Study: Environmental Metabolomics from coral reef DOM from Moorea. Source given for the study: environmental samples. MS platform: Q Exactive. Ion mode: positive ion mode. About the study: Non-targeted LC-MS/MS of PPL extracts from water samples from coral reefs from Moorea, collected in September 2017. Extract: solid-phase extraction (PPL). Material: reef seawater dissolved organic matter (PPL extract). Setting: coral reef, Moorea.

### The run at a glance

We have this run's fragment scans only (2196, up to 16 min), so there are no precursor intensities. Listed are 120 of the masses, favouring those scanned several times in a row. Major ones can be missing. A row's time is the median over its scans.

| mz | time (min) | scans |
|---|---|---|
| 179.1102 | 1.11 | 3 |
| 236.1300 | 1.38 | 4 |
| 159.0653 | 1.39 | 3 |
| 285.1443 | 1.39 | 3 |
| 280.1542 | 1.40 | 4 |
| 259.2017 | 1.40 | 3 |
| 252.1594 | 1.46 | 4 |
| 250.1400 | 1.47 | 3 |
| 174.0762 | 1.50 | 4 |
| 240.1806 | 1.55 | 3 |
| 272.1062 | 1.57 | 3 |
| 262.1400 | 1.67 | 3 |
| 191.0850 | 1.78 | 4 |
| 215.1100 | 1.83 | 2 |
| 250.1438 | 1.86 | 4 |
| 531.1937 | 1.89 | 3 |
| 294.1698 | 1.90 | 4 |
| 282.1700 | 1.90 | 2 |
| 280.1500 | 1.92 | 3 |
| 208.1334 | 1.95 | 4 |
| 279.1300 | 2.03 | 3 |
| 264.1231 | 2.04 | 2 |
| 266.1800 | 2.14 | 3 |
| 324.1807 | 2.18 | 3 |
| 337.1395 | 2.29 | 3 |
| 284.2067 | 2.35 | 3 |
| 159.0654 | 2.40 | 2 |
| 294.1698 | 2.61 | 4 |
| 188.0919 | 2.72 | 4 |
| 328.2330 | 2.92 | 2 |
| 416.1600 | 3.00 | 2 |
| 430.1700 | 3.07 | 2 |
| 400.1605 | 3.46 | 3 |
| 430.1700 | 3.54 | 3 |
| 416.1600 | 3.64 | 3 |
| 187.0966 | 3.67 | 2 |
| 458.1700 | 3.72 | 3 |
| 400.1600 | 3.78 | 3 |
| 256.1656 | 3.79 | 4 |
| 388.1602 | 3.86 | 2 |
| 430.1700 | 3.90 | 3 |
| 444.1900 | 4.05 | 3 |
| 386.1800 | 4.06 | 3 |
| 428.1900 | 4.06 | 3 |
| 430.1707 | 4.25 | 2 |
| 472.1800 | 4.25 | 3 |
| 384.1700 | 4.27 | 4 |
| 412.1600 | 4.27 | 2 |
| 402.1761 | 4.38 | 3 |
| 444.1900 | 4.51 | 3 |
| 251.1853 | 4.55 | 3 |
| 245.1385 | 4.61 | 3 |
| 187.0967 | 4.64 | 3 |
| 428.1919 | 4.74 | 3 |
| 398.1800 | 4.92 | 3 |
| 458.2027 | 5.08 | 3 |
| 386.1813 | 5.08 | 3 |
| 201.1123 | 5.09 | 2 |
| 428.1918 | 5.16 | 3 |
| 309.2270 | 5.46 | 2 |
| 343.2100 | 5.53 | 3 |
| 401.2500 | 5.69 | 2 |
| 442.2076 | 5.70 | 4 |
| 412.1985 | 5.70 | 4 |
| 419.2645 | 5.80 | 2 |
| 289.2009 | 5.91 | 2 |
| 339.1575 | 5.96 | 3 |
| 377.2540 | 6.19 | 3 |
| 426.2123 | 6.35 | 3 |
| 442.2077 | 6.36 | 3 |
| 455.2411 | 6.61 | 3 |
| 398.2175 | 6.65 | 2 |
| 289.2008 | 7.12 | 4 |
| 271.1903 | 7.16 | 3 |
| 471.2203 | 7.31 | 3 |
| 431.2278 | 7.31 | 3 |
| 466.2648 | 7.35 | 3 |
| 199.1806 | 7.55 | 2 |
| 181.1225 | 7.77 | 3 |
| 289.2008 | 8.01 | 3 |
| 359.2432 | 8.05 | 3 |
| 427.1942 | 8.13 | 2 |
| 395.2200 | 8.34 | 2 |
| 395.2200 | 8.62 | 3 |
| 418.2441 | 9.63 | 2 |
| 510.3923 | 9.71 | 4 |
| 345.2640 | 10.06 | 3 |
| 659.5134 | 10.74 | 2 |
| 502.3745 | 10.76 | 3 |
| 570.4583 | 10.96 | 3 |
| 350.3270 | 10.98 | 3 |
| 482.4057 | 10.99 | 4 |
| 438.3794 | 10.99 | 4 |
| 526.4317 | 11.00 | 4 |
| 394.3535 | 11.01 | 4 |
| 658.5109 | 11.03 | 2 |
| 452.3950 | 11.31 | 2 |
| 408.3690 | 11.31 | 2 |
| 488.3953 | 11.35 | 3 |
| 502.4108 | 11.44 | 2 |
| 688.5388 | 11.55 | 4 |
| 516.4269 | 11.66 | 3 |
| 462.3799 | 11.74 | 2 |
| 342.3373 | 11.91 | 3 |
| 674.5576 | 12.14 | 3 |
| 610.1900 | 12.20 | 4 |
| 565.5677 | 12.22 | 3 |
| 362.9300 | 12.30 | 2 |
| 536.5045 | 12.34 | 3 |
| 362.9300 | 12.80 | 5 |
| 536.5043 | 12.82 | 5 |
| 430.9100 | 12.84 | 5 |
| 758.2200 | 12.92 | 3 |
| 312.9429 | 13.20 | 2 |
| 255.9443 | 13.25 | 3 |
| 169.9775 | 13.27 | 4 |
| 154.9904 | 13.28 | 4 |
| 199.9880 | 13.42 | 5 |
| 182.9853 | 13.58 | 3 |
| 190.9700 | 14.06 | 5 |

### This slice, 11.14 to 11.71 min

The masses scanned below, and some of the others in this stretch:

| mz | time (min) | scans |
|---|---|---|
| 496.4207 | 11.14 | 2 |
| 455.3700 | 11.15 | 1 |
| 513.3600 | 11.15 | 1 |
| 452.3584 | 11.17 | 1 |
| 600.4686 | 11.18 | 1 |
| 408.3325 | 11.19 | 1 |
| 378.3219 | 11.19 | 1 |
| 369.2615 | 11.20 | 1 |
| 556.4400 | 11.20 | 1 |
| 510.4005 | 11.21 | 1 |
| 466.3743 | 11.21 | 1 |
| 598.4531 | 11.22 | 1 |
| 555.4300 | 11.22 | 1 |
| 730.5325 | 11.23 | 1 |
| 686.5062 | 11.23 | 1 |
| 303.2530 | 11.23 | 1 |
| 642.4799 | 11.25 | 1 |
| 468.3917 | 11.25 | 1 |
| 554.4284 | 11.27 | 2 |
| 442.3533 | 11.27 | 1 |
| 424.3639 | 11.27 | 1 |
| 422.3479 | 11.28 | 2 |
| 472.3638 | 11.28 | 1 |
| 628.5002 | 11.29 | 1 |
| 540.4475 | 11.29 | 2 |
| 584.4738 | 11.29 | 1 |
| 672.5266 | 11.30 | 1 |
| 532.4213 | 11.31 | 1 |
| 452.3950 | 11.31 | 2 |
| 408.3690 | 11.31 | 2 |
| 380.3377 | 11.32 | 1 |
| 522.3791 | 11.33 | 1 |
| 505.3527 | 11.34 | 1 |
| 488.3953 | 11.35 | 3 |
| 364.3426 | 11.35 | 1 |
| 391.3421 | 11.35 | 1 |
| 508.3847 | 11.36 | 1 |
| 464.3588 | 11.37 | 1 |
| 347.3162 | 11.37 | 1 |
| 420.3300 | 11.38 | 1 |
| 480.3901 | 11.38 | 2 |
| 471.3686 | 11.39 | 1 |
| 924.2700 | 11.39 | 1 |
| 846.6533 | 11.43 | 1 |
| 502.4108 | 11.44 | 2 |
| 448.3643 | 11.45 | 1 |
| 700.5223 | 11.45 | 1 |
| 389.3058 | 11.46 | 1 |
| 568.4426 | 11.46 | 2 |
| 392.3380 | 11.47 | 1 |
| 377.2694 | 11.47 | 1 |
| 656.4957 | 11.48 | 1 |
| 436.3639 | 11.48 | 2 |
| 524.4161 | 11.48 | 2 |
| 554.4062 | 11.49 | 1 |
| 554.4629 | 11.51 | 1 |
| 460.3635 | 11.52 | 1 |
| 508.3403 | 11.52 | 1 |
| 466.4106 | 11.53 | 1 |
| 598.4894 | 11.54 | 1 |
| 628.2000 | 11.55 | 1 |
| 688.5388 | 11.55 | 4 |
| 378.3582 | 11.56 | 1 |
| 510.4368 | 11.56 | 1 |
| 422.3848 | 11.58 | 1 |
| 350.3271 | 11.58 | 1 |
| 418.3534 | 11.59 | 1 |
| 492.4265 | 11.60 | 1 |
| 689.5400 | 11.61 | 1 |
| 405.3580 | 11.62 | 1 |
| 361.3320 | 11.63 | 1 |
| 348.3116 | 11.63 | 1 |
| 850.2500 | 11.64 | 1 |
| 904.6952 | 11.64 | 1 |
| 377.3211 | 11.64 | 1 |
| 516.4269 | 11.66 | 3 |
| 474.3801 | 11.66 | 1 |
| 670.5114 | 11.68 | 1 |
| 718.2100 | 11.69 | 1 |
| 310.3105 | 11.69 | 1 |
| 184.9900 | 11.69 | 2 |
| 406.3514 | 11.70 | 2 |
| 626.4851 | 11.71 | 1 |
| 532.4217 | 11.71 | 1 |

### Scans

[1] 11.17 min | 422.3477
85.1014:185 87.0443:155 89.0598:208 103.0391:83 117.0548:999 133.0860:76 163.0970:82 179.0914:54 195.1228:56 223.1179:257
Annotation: Tentatively methyl 2-[2-[2-(2-tridecoxyethoxy)ethoxy]ethoxy]acetate, CCCCCCCCCCCCCOCCOCCOCCOCC(=O)OC or a related isomer (C22H44O6, [M+NH4]+). (p = 0.61). Class: Carboxylic acids and derivatives.
Peak assignments: 223.1179 C9H19O6+ | 195.1228 C8H19O5+ | 179.0914 C7H15O5+ | 163.0970 C7H15O4+ | 117.0548 C5H9O3+ | 103.0391 C4H7O3+ | 87.0443 C4H7O2+ | 85.1014 C6H13+

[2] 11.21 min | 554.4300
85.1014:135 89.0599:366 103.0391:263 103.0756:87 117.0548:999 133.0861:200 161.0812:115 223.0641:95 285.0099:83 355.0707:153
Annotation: Small ions: 161.0812 C7H13O4+, 133.0861 C6H13O3+, 117.0548 C5H9O3+, 103.0756 C5H11O2+, 103.0391 C4H7O3+, 89.0599 C4H9O2+, 85.1014 C6H13+.

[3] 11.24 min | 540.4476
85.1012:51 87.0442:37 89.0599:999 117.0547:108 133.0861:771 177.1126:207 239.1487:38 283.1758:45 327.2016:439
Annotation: Tentatively CCCCCCCCCCCCCCOCCOCCOCCOCCOCCOCCOCCO or a related isomer (C28H58O8, [M+NH4]+). (p = 0.59). Class: Organooxygen compounds.
Peak assignments: 327.2016 C14H31O8+ | 283.1758 C12H27O7+ | 117.0547 C5H9O3+ | 85.1012 C6H13+

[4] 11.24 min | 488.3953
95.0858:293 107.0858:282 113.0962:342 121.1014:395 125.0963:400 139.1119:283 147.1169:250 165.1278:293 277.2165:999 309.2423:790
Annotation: Best ion formula, uncertain: C27H54NO6+. This ion alone may not settle the call. (p = 0.61).
Peak assignments: 165.1278 C11H17O+ | 147.1169 C11H15+ | 139.1119 C9H15O+ | 125.0963 C8H13O+ | 121.1014 C9H13+ | 113.0962 C7H13O+ | 107.0858 C8H11+ | 95.0858 C7H11+

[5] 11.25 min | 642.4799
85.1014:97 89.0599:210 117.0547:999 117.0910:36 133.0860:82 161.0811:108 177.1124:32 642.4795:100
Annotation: Tentatively CCCCCCCCCCCCCOCCOCCOCCOCCOCCOCCOCCOCCOCC(=O)OC or a related isomer (C32H64O11, [M+NH4]+). (p = 0.57). Class: Carboxylic acids and derivatives.
Peak assignments: 642.4795 C32H68NO11+ precursor | 161.0811 C7H13O4+ | 133.0860 C6H13O3+ | 117.0547 C5H9O3+ | 89.0599 C4H9O2+ | 85.1014 C6H13+

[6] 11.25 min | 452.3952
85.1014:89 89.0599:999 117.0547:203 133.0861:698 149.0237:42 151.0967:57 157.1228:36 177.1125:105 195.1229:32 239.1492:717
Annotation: [M+NH4]+ of C24H50O6; probably CCCCCCCCCCCCCCOCCOCCOCCOCCOCCO or a near isomer. (p = 0.74). Class: Organooxygen compounds.
Peak assignments: 239.1492 C10H23O6+ | 151.0967 C6H15O4+ | 117.0547 C5H9O3+ | 85.1014 C6H13+

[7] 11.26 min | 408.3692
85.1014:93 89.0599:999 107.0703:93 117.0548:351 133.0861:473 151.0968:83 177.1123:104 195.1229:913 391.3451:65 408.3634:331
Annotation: C22H50NO5+; most likely C22H46O5 as [M+NH4]+. No structure assigned. (p = 0.89). Class: Organooxygen compounds.
Chance of each structure for C22H46O5 [M+NH4]+: 49% 2-[2-[2-(2-tetradecoxyethoxy)ethoxy]ethoxy]ethanol, CCCCCCCCCCCCCCOCCOCCOCCOCCO | 51% other
Peak assignments: 195.1229 C8H19O5+ | 151.0968 C6H15O4+ | 117.0548 C5H9O3+ | 107.0703 C4H11O3+ | 85.1014 C6H13+

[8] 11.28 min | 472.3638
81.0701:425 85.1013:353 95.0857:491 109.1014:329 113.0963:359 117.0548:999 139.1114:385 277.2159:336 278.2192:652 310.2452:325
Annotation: C26H50NO6+; most likely C26H46O6 as [M+NH4]+. No structure assigned. This scan alone may not settle the call. (p = 0.86).
Peak assignments: 139.1114 C9H15O+ | 117.0548 C5H9O3+ | 113.0963 C7H13O+ | 109.1014 C8H13+ | 95.0857 C7H11+ | 85.1013 C6H13+ | 81.0701 C6H9+

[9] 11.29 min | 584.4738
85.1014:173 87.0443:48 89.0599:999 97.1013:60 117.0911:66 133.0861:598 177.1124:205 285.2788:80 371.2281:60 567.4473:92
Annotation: Tentatively CCCCCCCCCCCCCCOCCOCCOCCOCCOCCOCCOCCOCCO or a related isomer (C30H62O9, [M+NH4]+). (p = 0.65). Class: Organooxygen compounds.
Peak assignments: 567.4473 C30H63O9+ loss of NH3 | 371.2281 C16H35O9+ | 285.2788 C18H37O2+ | 177.1124 C8H17O4+ | 133.0861 C6H13O3+ | 117.0911 C6H13O2+ | 97.1013 C7H13+ | 89.0599 C4H9O2+ | 87.0443 C4H7O2+ | 85.1014 C6H13+

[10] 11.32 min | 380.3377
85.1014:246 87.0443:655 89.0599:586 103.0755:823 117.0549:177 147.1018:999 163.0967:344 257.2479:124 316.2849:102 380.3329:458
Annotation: C20H46NO5+; most likely C20H42O5 as [M+NH4]+. No structure assigned. (p = 0.89). Class: Organooxygen compounds.
Chance of each structure for C20H42O5 [M+NH4]+: 26% 3,6,9,12-Tetraoxatetracosan-1-ol, CCCCCCCCCCCCOCCOCCOCCOCCO | 5% 1-[2-[2-[2-(2-methoxyethoxy)ethoxy]ethoxy]ethoxy]undecane, CCCCCCCCCCCOCCOCCOCCOCCOC | 69% other
Peak assignments: 380.3329 C20H46NO5+ precursor | 316.2849 C18H38NO3+ | 163.0967 C7H15O4+ | 147.1018 C7H15O3+ | 117.0549 C5H9O3+ | 103.0755 C5H11O2+ | 87.0443 C4H7O2+ | 85.1014 C6H13+

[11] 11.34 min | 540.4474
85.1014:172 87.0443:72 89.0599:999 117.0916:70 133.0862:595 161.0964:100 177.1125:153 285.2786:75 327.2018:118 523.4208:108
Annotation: Tentatively CCCCCCCCCCCCCCOCCOCCOCCOCCOCCOCCOCCO or a related isomer (C28H58O8, [M+NH4]+). (p = 0.51). Class: Organooxygen compounds.
Peak assignments: 523.4208 C28H59O8+ loss of NH3 | 327.2018 C14H31O8+ | 285.2786 C18H37O2+ | 161.0964 C11H13O+ | 117.0916 C6H13O2+ | 87.0443 C4H7O2+ | 85.1014 C6H13+

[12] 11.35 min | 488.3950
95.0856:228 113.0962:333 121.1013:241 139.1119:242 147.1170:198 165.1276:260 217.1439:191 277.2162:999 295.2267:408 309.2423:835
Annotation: Best ion formula, uncertain: C27H54NO6+. This ion alone may not settle the call. (p = 0.74).
Peak assignments: 217.1439 C11H21O4+ | 165.1276 C11H17O+ | 147.1170 C11H15+ | 139.1119 C9H15O+ | 121.1013 C9H13+ | 113.0962 C7H13O+ | 95.0856 C7H11+

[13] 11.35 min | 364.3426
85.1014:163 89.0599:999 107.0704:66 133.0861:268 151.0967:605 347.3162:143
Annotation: Tentatively 2-[2-(2-tetradecoxyethoxy)ethoxy]ethanol, CCCCCCCCCCCCCCOCCOCCOCCO or a related isomer (C20H42O4, [M+NH4]+). (p = 0.61). Class: Organooxygen compounds.
Peak assignments: 347.3162 C20H43O4+ loss of NH3 | 151.0967 C6H15O4+ | 107.0704 C4H11O3+ | 85.1014 C6H13+

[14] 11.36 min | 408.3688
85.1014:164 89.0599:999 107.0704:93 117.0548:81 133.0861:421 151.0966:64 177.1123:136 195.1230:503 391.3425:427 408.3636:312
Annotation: Tentatively 2-[2-[2-(2-tetradecoxyethoxy)ethoxy]ethoxy]ethanol, CCCCCCCCCCCCCCOCCOCCOCCOCCO or a related isomer (C22H46O5, [M+NH4]+). (p = 0.69). Class: Organooxygen compounds.
Peak assignments: 391.3425 C22H47O5+ loss of NH3 | 195.1230 C8H19O5+ | 151.0966 C6H15O4+ | 117.0548 C5H9O3+ | 107.0704 C4H11O3+ | 85.1014 C6H13+

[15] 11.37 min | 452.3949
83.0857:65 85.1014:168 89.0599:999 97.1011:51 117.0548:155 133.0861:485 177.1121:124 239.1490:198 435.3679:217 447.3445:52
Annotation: Tentatively CCCCCCCCCCCCCCOCCOCCOCCOCCOCCO or a related isomer (C24H50O6, [M+NH4]+). (p = 0.53). Class: Organooxygen compounds.
Peak assignments: 435.3679 C24H51O6+ loss of NH3 | 239.1490 C10H23O6+ | 117.0548 C5H9O3+ | 97.1011 C7H13+ | 85.1014 C6H13+ | 83.0857 C6H11+

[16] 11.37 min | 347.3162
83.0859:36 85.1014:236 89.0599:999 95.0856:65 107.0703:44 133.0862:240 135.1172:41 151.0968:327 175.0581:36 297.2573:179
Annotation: Appears at about the same time as scan 13, and together they fit one molecule, C20H42O4, as [M+NH4]+ there and [M+H]+ here. [M+H]+ of C20H42O4; probably 2-[2-(2-tetradecoxyethoxy)ethoxy]ethanol, CCCCCCCCCCCCCCOCCOCCOCCO or a near isomer. (p = 0.70). Class: Organooxygen compounds.
Peak assignments: 151.0968 C6H15O4+ | 135.1172 C10H15+ | 107.0703 C4H11O3+ | 95.0856 C7H11+ | 85.1014 C6H13+

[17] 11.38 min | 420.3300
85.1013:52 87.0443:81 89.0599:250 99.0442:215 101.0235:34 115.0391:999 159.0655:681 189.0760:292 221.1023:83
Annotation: Small ions: 159.0655 C7H11O4+, 115.0391 C5H7O3+, 99.0442 C5H7O2+, 89.0599 C4H9O2+, 87.0443 C4H7O2+, 85.1013 C6H13+.

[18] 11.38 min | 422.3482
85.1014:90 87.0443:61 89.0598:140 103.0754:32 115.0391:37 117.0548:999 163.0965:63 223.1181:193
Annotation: Tentatively methyl 2-[2-[2-(2-tridecoxyethoxy)ethoxy]ethoxy]acetate, CCCCCCCCCCCCCOCCOCCOCCOCC(=O)OC or a related isomer (C22H44O6, [M+NH4]+). (p = 0.62). Class: Carboxylic acids and derivatives.
Peak assignments: 223.1181 C9H19O6+ | 163.0965 C7H15O4+ | 117.0548 C5H9O3+ | 87.0443 C4H7O2+ | 85.1014 C6H13+

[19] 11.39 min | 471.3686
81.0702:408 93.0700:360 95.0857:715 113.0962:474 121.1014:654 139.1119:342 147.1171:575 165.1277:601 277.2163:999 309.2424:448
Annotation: Ranked ion formulas (unconfirmed): C27H51O6+, score 0.84. If right, neutral C27H50O6, [M+H]+. If C27H51O6+: fragments: 309.2424 C19H33O3+, 165.1277 C11H17O+, 147.1171 C11H15+, 139.1119 C9H15O+, 121.1014 C9H13+, 113.0962 C7H13O+, 95.0857 C7H11+, 93.0700 C7H9+, 81.0702 C6H9+.

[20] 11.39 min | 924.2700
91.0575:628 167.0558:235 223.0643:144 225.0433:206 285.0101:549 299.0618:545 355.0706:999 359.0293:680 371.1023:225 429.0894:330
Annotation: Likely siloxane background ion. (p = 0.95)

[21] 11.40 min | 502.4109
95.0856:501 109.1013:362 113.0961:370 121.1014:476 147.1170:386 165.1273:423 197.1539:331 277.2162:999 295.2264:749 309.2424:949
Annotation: Small ions: 165.1273 C11H17O+, 147.1170 C11H15+, 121.1014 C9H13+, 113.0961 C7H13O+, 109.1013 C8H13+, 95.0856 C7H11+. Ranked ion formulas (unconfirmed): C28H56NO6+, score 0.33.

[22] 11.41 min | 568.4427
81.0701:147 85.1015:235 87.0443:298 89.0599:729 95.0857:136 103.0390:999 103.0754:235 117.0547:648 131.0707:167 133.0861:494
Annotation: Tentatively CCCCCCCCCCCCCCCOCCOCCOCCOCCOCCOCCOCC(=O)O or a related isomer (C29H58O9, [M+NH4]+). (p = 0.65). Class: Carboxylic acids and derivatives.
Peak assignments: 133.0861 C6H13O3+ | 131.0707 C6H11O3+ | 117.0547 C5H9O3+ | 103.0754 C5H11O2+ | 103.0390 C4H7O3+ | 95.0857 C7H11+ | 89.0599 C4H9O2+ | 87.0443 C4H7O2+ | 85.1015 C6H13+ | 81.0701 C6H9+

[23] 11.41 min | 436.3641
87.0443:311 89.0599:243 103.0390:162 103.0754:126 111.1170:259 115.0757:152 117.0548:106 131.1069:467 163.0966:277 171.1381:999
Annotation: C23H50NO6+; most likely C23H46O6 as [M+NH4]+. No structure assigned. This scan alone may not settle the call. (p = 0.87).
Chance of each structure for C23H46O6 [M+NH4]+: 36% 2-[2-[2-(2-pentadecoxyethoxy)ethoxy]ethoxy]acetic acid, CCCCCCCCCCCCCCCOCCOCCOCCOCC(=O)O | 64% other
Peak assignments: 171.1381 C10H19O2+ | 163.0966 C7H15O4+ | 131.1069 C7H15O2+ | 117.0548 C5H9O3+ | 115.0757 C6H11O2+ | 111.1170 C8H15+ | 103.0754 C5H11O2+ | 103.0390 C4H7O3+ | 87.0443 C4H7O2+

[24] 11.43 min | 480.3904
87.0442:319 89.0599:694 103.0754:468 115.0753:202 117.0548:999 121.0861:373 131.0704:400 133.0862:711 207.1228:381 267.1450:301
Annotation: C25H54NO7+; most likely C25H50O7 as [M+NH4]+. No structure assigned. This scan alone may not settle the call. (p = 0.89).
Chance of each structure for C25H50O7 [M+NH4]+: 18% CCCCCCCCCCCCCCOCCOCCOCCOCCOCC(=O)OC (in silico) | 82% other
Peak assignments: 267.1450 C11H23O7+ | 207.1228 C9H19O5+ | 131.0704 C6H11O3+ | 121.0861 C5H13O3+ | 117.0548 C5H9O3+ | 115.0753 C6H11O2+ | 103.0754 C5H11O2+ | 87.0442 C4H7O2+

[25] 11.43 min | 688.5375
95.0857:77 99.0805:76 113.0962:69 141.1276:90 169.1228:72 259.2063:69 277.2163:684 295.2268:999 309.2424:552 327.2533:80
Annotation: Ranked ion formulas (unconfirmed): C38H74NO9+, score 0.51. If right, neutral C38H73NO9, [M+H]+. If C38H74NO9+: assigned ions: 327.2533 C19H35O4+, 309.2424 C19H33O3+, 295.2268 C18H31O3+, 277.2163 C18H29O2+, 259.2063 C18H27O+, 169.1228 C10H17O2+, 141.1276 C9H17O+, 113.0962 C7H13O+, 99.0805 C6H11O+, 95.0857 C7H11+.

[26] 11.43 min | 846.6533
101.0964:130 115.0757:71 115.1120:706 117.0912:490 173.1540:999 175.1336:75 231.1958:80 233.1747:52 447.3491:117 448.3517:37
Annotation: C43H92NO14+; most likely C43H88O14 as [M+NH4]+. No structure assigned. (p = 0.84).
Chance of each structure for C43H88O14 [M+NH4]+: 17% CCCCOCC(C)OCC(C)OCC(C)OCC(C)OCC(C)OCC(C)OCC(C)OCC(C)OCC(C)OCC(C)OCC(C)OCC(C)OCC(C)O (in silico) | 9% CCCCOC(C)COC(C)COC(C)COC(C)COC(C)COC(C)COC(C)COC(C)COC(C)COC(C)COC(C)COC(C)COC(C)CO | 74% other
Peak assignments: 447.3491 C31H45NO+• | 233.1747 C12H25O4+ | 231.1958 C13H27O3+ | 175.1336 C9H19O3+ | 173.1540 C10H21O2+ | 117.0912 C6H13O2+ | 115.1120 C7H15O+ | 115.0757 C6H11O2+ | 101.0964 C6H13O+

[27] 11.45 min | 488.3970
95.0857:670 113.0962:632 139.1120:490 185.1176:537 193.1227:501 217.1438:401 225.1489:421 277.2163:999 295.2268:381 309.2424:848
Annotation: Small ions: 139.1120 C9H15O+, 113.0962 C7H13O+, 95.0857 C7H11+.

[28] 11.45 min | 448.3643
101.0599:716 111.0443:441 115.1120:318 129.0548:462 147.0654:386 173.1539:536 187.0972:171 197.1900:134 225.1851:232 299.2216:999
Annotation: C24H50NO6+; most likely C24H46O6 as [M+NH4]+. No structure assigned. (p = 0.92).
Peak assignments: 225.1851 C14H25O2+ | 197.1900 C13H25O+ | 187.0972 C9H15O4+ | 173.1539 C10H21O2+ | 147.0654 C6H11O4+ | 129.0548 C6H9O3+ | 115.1120 C7H15O+ | 111.0443 C6H7O2+ | 101.0599 C5H9O2+

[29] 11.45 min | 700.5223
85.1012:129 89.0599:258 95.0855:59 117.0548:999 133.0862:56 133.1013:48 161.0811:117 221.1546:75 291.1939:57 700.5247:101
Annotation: Small ions: 161.0811 C7H13O4+, 133.0862 C6H13O3+, 117.0548 C5H9O3+, 95.0855 C7H11+, 89.0599 C4H9O2+, 85.1012 C6H13+.

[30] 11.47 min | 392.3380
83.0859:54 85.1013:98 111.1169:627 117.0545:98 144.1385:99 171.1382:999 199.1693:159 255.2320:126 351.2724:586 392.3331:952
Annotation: Small ions: 171.1382 C10H19O2+, 144.1385 C8H18NO+, 117.0545 C5H9O3+, 111.1169 C8H15+, 85.1013 C6H13+, 83.0859 C6H11+.

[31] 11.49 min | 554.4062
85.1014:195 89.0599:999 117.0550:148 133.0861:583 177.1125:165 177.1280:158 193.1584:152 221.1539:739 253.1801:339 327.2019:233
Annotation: Best ion formula, uncertain: C31H56NO7+. (p = 0.54).
Peak assignments: 253.1801 C15H25O3+ | 221.1539 C14H21O2+ | 193.1584 C13H21O+ | 177.1280 C12H17O+ | 117.0550 C5H9O3+ | 85.1014 C6H13+

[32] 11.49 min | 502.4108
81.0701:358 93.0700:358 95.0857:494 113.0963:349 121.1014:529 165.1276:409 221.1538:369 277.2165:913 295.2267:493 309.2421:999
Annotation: C28H56NO6+; most likely C28H52O6 as [M+NH4]+. No structure assigned. This scan alone may not settle the call. (p = 0.81).
Peak assignments: 221.1538 C14H21O2+ | 165.1276 C11H17O+ | 121.1014 C9H13+ | 113.0963 C7H13O+ | 95.0857 C7H11+ | 93.0700 C7H9+ | 81.0701 C6H9+

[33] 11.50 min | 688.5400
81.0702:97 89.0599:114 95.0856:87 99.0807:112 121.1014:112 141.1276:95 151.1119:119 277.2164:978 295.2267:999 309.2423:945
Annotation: Small ions: 151.1119 C10H15O+, 141.1276 C9H17O+, 121.1014 C9H13+, 99.0807 C6H11O+, 95.0856 C7H11+, 89.0599 C4H9O2+, 81.0702 C6H9+.

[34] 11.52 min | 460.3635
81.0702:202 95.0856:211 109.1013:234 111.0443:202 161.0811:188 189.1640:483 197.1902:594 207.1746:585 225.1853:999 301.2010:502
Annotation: C25H50NO6+; most likely C25H46O6 as [M+NH4]+. No structure assigned. (p = 0.90).
Peak assignments: 301.2010 C16H29O5+ | 225.1853 C14H25O2+ | 207.1746 C14H23O+ | 197.1902 C13H25O+ | 189.1640 C14H21+ | 161.0811 C7H13O4+ | 111.0443 C6H7O2+ | 109.1013 C8H13+ | 95.0856 C7H11+ | 81.0702 C6H9+

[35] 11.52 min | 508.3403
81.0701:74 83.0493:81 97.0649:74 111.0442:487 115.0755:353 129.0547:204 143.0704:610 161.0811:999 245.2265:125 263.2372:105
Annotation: Best ion formula, uncertain: C27H51KNO5+. This ion alone may not settle the call. (p = 0.69).
Peak assignments: 263.2372 C18H31O+ | 245.2265 C18H29+ | 161.0811 C7H13O4+ | 143.0704 C7H11O3+ | 129.0547 C6H9O3+ | 115.0755 C6H11O2+ | 111.0442 C6H7O2+ | 97.0649 C6H9O+ | 83.0493 C5H7O+ | 81.0701 C6H9+

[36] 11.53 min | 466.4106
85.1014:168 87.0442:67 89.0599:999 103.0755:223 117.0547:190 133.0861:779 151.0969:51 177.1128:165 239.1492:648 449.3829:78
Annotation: Tentatively CCCCCCCCCCCCCCCOCCOCCOCCOCCOCCO or a related isomer (C25H52O6, [M+NH4]+). (p = 0.52). Class: Organooxygen compounds.
Peak assignments: 449.3829 C25H53O6+ loss of NH3 | 239.1492 C10H23O6+ | 151.0969 C6H15O4+ | 117.0547 C5H9O3+ | 103.0755 C5H11O2+ | 87.0442 C4H7O2+ | 85.1014 C6H13+

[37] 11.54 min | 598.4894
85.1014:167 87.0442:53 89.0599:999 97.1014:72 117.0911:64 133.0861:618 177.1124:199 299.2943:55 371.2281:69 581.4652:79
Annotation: Tentatively CCCCCCCCCCCCCCCOCCOCCOCCOCCOCCOCCOCCOCCO or a related isomer (C31H64O9, [M+NH4]+). (p = 0.68). Class: Organooxygen compounds.
Peak assignments: 371.2281 C16H35O9+ | 299.2943 C19H39O2+ | 117.0911 C6H13O2+ | 97.1014 C7H13+ | 87.0442 C4H7O2+ | 85.1014 C6H13+

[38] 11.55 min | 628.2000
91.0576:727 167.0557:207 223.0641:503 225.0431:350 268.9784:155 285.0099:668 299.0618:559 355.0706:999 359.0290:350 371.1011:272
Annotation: Likely siloxane background ion. (p = 0.95)

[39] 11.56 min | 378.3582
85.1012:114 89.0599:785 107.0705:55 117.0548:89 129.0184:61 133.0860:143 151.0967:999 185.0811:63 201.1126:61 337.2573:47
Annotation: Tentatively 2-[2-(2-pentadecoxyethoxy)ethoxy]ethanol, CCCCCCCCCCCCCCCOCCOCCOCCO or a related isomer (C21H44O4, [M+NH4]+). (p = 0.64). Class: Organooxygen compounds.
Peak assignments: 151.0967 C6H15O4+ | 117.0548 C5H9O3+ | 107.0705 C4H11O3+ | 85.1012 C6H13+

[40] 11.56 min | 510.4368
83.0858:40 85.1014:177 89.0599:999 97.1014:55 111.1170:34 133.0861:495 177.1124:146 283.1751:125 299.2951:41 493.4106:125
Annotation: Tentatively CCCCCCCCCCCCCCCOCCOCCOCCOCCOCCOCCO or a related isomer (C27H56O7, [M+NH4]+). (p = 0.51). Class: Organooxygen compounds.
Peak assignments: 493.4106 C27H57O7+ loss of NH3 | 283.1751 C12H27O7+ | 97.1014 C7H13+ | 85.1014 C6H13+

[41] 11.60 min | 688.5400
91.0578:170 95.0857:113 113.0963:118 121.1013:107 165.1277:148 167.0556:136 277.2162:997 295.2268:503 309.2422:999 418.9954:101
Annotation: Small ions: 165.1277 C11H17O+, 121.1013 C9H13+, 113.0963 C7H13O+, 95.0857 C7H11+.

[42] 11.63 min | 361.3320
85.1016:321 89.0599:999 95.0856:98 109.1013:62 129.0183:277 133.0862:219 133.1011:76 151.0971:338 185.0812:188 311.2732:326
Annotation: Comes out with scan 39, and the two masses fit one molecule, C21H44O4, as [M+NH4]+ there and [M+H]+ here. Tentatively 2-[2-(2-pentadecoxyethoxy)ethoxy]ethanol, CCCCCCCCCCCCCCCOCCOCCOCCO or a related isomer (C21H44O4, [M+H]+). (p = 0.52). Class: Organooxygen compounds.
Chance of each structure for C21H44O4 [M+H]+: 43% 2-[2-(2-pentadecoxyethoxy)ethoxy]ethanol, CCCCCCCCCCCCCCCOCCOCCOCCO | 57% other
Peak assignments: 151.0971 C6H15O4+ | 133.1011 C10H13+ | 109.1013 C8H13+ | 95.0856 C7H11+ | 85.1016 C6H13+

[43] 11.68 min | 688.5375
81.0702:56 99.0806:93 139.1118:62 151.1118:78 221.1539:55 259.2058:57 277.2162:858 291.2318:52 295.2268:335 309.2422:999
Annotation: Small ions: 151.1118 C10H15O+, 139.1118 C9H15O+, 99.0806 C6H11O+, 81.0702 C6H9+. Ranked ion formulas (unconfirmed): C38H74NO9+, score 0.49.

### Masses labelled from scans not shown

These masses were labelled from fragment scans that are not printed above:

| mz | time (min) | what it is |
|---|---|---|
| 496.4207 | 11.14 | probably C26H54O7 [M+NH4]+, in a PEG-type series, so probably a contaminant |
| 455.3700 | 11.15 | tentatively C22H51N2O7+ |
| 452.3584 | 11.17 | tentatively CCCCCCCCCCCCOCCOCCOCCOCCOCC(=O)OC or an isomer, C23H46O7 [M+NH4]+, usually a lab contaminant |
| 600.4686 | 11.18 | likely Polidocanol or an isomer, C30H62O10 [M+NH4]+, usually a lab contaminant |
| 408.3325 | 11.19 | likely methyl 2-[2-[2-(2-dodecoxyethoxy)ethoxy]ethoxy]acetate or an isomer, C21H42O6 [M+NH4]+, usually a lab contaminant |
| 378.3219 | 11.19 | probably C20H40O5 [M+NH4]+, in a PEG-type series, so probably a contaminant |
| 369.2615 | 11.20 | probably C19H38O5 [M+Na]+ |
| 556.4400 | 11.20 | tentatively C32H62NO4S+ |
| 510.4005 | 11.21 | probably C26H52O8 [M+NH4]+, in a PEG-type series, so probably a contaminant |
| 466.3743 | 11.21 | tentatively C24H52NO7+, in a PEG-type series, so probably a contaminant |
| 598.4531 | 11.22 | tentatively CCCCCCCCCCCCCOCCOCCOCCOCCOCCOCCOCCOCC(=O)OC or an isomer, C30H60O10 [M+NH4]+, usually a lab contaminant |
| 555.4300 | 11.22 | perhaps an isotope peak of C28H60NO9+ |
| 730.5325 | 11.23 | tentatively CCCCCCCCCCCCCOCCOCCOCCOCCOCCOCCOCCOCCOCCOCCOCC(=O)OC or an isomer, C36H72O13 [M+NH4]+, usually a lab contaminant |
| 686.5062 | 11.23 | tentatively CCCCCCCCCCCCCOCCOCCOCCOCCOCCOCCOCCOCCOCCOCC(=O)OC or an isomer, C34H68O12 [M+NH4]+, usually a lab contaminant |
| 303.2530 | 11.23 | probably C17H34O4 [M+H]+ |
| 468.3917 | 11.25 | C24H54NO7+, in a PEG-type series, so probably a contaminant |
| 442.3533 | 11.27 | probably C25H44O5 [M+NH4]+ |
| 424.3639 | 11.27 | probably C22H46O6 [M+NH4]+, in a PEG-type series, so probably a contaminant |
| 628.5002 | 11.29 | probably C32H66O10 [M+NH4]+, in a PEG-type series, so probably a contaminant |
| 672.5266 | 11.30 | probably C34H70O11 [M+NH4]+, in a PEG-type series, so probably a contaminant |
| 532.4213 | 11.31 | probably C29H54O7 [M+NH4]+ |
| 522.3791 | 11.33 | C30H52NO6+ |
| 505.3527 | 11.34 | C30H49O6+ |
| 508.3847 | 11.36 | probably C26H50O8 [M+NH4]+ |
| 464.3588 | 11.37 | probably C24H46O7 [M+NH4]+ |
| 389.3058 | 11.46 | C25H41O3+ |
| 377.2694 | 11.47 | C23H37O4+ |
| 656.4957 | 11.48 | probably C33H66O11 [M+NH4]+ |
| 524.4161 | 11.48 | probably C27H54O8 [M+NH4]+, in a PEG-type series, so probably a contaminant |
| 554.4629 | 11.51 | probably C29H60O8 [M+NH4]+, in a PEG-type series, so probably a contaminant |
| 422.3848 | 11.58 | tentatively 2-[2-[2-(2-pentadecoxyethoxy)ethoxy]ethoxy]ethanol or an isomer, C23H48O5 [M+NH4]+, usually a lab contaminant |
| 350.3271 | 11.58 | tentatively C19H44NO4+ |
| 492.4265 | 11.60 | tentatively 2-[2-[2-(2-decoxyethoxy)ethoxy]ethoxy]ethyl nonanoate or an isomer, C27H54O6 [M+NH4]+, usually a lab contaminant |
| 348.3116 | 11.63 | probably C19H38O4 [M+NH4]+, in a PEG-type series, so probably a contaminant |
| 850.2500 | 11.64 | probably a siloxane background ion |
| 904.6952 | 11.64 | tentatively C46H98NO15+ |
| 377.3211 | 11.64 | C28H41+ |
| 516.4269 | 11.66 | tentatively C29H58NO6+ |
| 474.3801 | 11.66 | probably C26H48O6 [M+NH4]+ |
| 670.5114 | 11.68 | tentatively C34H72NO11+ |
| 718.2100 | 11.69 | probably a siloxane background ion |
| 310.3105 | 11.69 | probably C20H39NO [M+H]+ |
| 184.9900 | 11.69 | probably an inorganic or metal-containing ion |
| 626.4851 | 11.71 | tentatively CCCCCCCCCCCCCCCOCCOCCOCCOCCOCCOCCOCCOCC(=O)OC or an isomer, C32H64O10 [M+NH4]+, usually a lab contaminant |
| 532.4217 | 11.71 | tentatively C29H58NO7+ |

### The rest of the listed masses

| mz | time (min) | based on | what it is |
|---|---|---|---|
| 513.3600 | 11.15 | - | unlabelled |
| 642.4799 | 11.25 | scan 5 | tentatively CCCCCCCCCCCCCOCCOCCOCCOCCOCCOCCOCCOCCOCC(=O)OC or an isomer, C32H64O11 [M+NH4]+, usually a lab contaminant |
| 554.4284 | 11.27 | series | likely a PEG-type polymer or detergent, in a series 44.026 Da apart in neutral mass |
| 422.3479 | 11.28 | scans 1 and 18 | tentatively methyl 2-[2-[2-(2-tridecoxyethoxy)ethoxy]ethoxy]acetate or an isomer, C22H44O6 [M+NH4]+, usually a lab contaminant |
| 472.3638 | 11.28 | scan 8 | probably C26H46O6 [M+NH4]+ |
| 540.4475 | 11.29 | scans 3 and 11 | tentatively CCCCCCCCCCCCCCOCCOCCOCCOCCOCCOCCOCCO or an isomer, C28H58O8 [M+NH4]+, usually a lab contaminant |
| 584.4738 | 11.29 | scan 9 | tentatively CCCCCCCCCCCCCCOCCOCCOCCOCCOCCOCCOCCOCCO or an isomer, C30H62O9 [M+NH4]+, usually a lab contaminant |
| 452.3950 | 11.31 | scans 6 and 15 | likely CCCCCCCCCCCCCCOCCOCCOCCOCCOCCO or an isomer, C24H50O6 [M+NH4]+, usually a lab contaminant |
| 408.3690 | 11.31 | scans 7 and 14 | tentatively 2-[2-[2-(2-tetradecoxyethoxy)ethoxy]ethoxy]ethanol or an isomer, C22H46O5 [M+NH4]+, usually a lab contaminant |
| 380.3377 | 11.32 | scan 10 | probably C20H42O5 [M+NH4]+, in a PEG-type series, so probably a contaminant |
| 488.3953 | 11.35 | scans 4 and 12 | tentatively C27H54NO6+ |
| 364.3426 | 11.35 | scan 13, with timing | probably [M+NH4]+ of the molecule that gives 347.3162 (likely 2-[2-(2-tetradecoxyethoxy)ethoxy]ethanol or an isomer), usually a lab contaminant |
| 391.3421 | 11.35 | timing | probably [M+H]+ of the molecule that gives 408.3690 (C22H46O5), usually a lab contaminant |
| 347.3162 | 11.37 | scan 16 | likely 2-[2-(2-tetradecoxyethoxy)ethoxy]ethanol or an isomer, C20H42O4 [M+H]+, usually a lab contaminant |
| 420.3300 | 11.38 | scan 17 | unlabelled |
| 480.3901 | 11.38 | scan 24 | probably C25H50O7 [M+NH4]+, in a PEG-type series, so probably a contaminant |
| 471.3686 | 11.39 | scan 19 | unlabelled |
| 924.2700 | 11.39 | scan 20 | probably a siloxane background ion |
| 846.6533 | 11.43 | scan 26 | probably C43H88O14 [M+NH4]+ |
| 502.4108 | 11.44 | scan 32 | probably C28H52O6 [M+NH4]+ |
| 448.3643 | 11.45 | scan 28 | probably C24H46O6 [M+NH4]+ |
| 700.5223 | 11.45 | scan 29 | unlabelled |
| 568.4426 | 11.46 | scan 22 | tentatively CCCCCCCCCCCCCCCOCCOCCOCCOCCOCCOCCOCC(=O)O or an isomer, C29H58O9 [M+NH4]+, usually a lab contaminant |
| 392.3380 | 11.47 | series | likely a PEG-type polymer or detergent, in a series 44.026 Da apart in neutral mass |
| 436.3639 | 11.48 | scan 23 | probably C23H46O6 [M+NH4]+, in a PEG-type series, so probably a contaminant |
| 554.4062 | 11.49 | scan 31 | tentatively C31H56NO7+ |
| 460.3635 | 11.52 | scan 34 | probably C25H46O6 [M+NH4]+ |
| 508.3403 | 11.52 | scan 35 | tentatively C27H51KNO5+ |
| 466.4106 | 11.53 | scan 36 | tentatively CCCCCCCCCCCCCCCOCCOCCOCCOCCOCCO or an isomer, C25H52O6 [M+NH4]+, usually a lab contaminant |
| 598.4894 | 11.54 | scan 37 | tentatively CCCCCCCCCCCCCCCOCCOCCOCCOCCOCCOCCOCCOCCO or an isomer, C31H64O9 [M+NH4]+, usually a lab contaminant |
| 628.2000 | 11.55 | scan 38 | probably a siloxane background ion |
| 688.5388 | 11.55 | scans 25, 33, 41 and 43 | unlabelled |
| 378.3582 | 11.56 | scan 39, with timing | probably [M+NH4]+ of the molecule that gives 361.3320 (tentatively 2-[2-(2-pentadecoxyethoxy)ethoxy]ethanol or an isomer), usually a lab contaminant |
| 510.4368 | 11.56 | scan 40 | tentatively CCCCCCCCCCCCCCCOCCOCCOCCOCCOCCOCCO or an isomer, C27H56O7 [M+NH4]+, usually a lab contaminant |
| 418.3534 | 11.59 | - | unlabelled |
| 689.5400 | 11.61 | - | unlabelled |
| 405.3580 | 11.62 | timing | probably [M+H]+ of the molecule that gives 422.3848 (C23H48O5), usually a lab contaminant |
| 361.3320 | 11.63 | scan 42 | tentatively 2-[2-(2-pentadecoxyethoxy)ethoxy]ethanol or an isomer, C21H44O4 [M+H]+, usually a lab contaminant |
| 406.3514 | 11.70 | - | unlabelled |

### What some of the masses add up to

- At 11.31 min, 2 masses probably come from one molecule, tentatively 2-[2-[2-(2-tetradecoxyethoxy)ethoxy]ethoxy]ethanol or an isomer (C22H46O5), usually a lab contaminant: 408.3690 [M+NH4]+ and 391.3421 [M+H]+.
- At 11.37 min, 2 masses probably come from one molecule, likely 2-[2-(2-tetradecoxyethoxy)ethoxy]ethanol or an isomer (C20H42O4), usually a lab contaminant: 347.3162 [M+H]+ and 364.3426 [M+NH4]+.
- At 11.58 min, 2 masses probably come from one molecule, tentatively 2-[2-[2-(2-pentadecoxyethoxy)ethoxy]ethoxy]ethanol or an isomer (C23H48O5), usually a lab contaminant: 422.3848 [M+NH4]+ and 405.3580 [M+H]+.
- At 11.63 min, 2 masses probably come from one molecule, tentatively 2-[2-(2-pentadecoxyethoxy)ethoxy]ethanol or an isomer (C21H44O4), usually a lab contaminant: 361.3320 [M+H]+ and 378.3582 [M+NH4]+.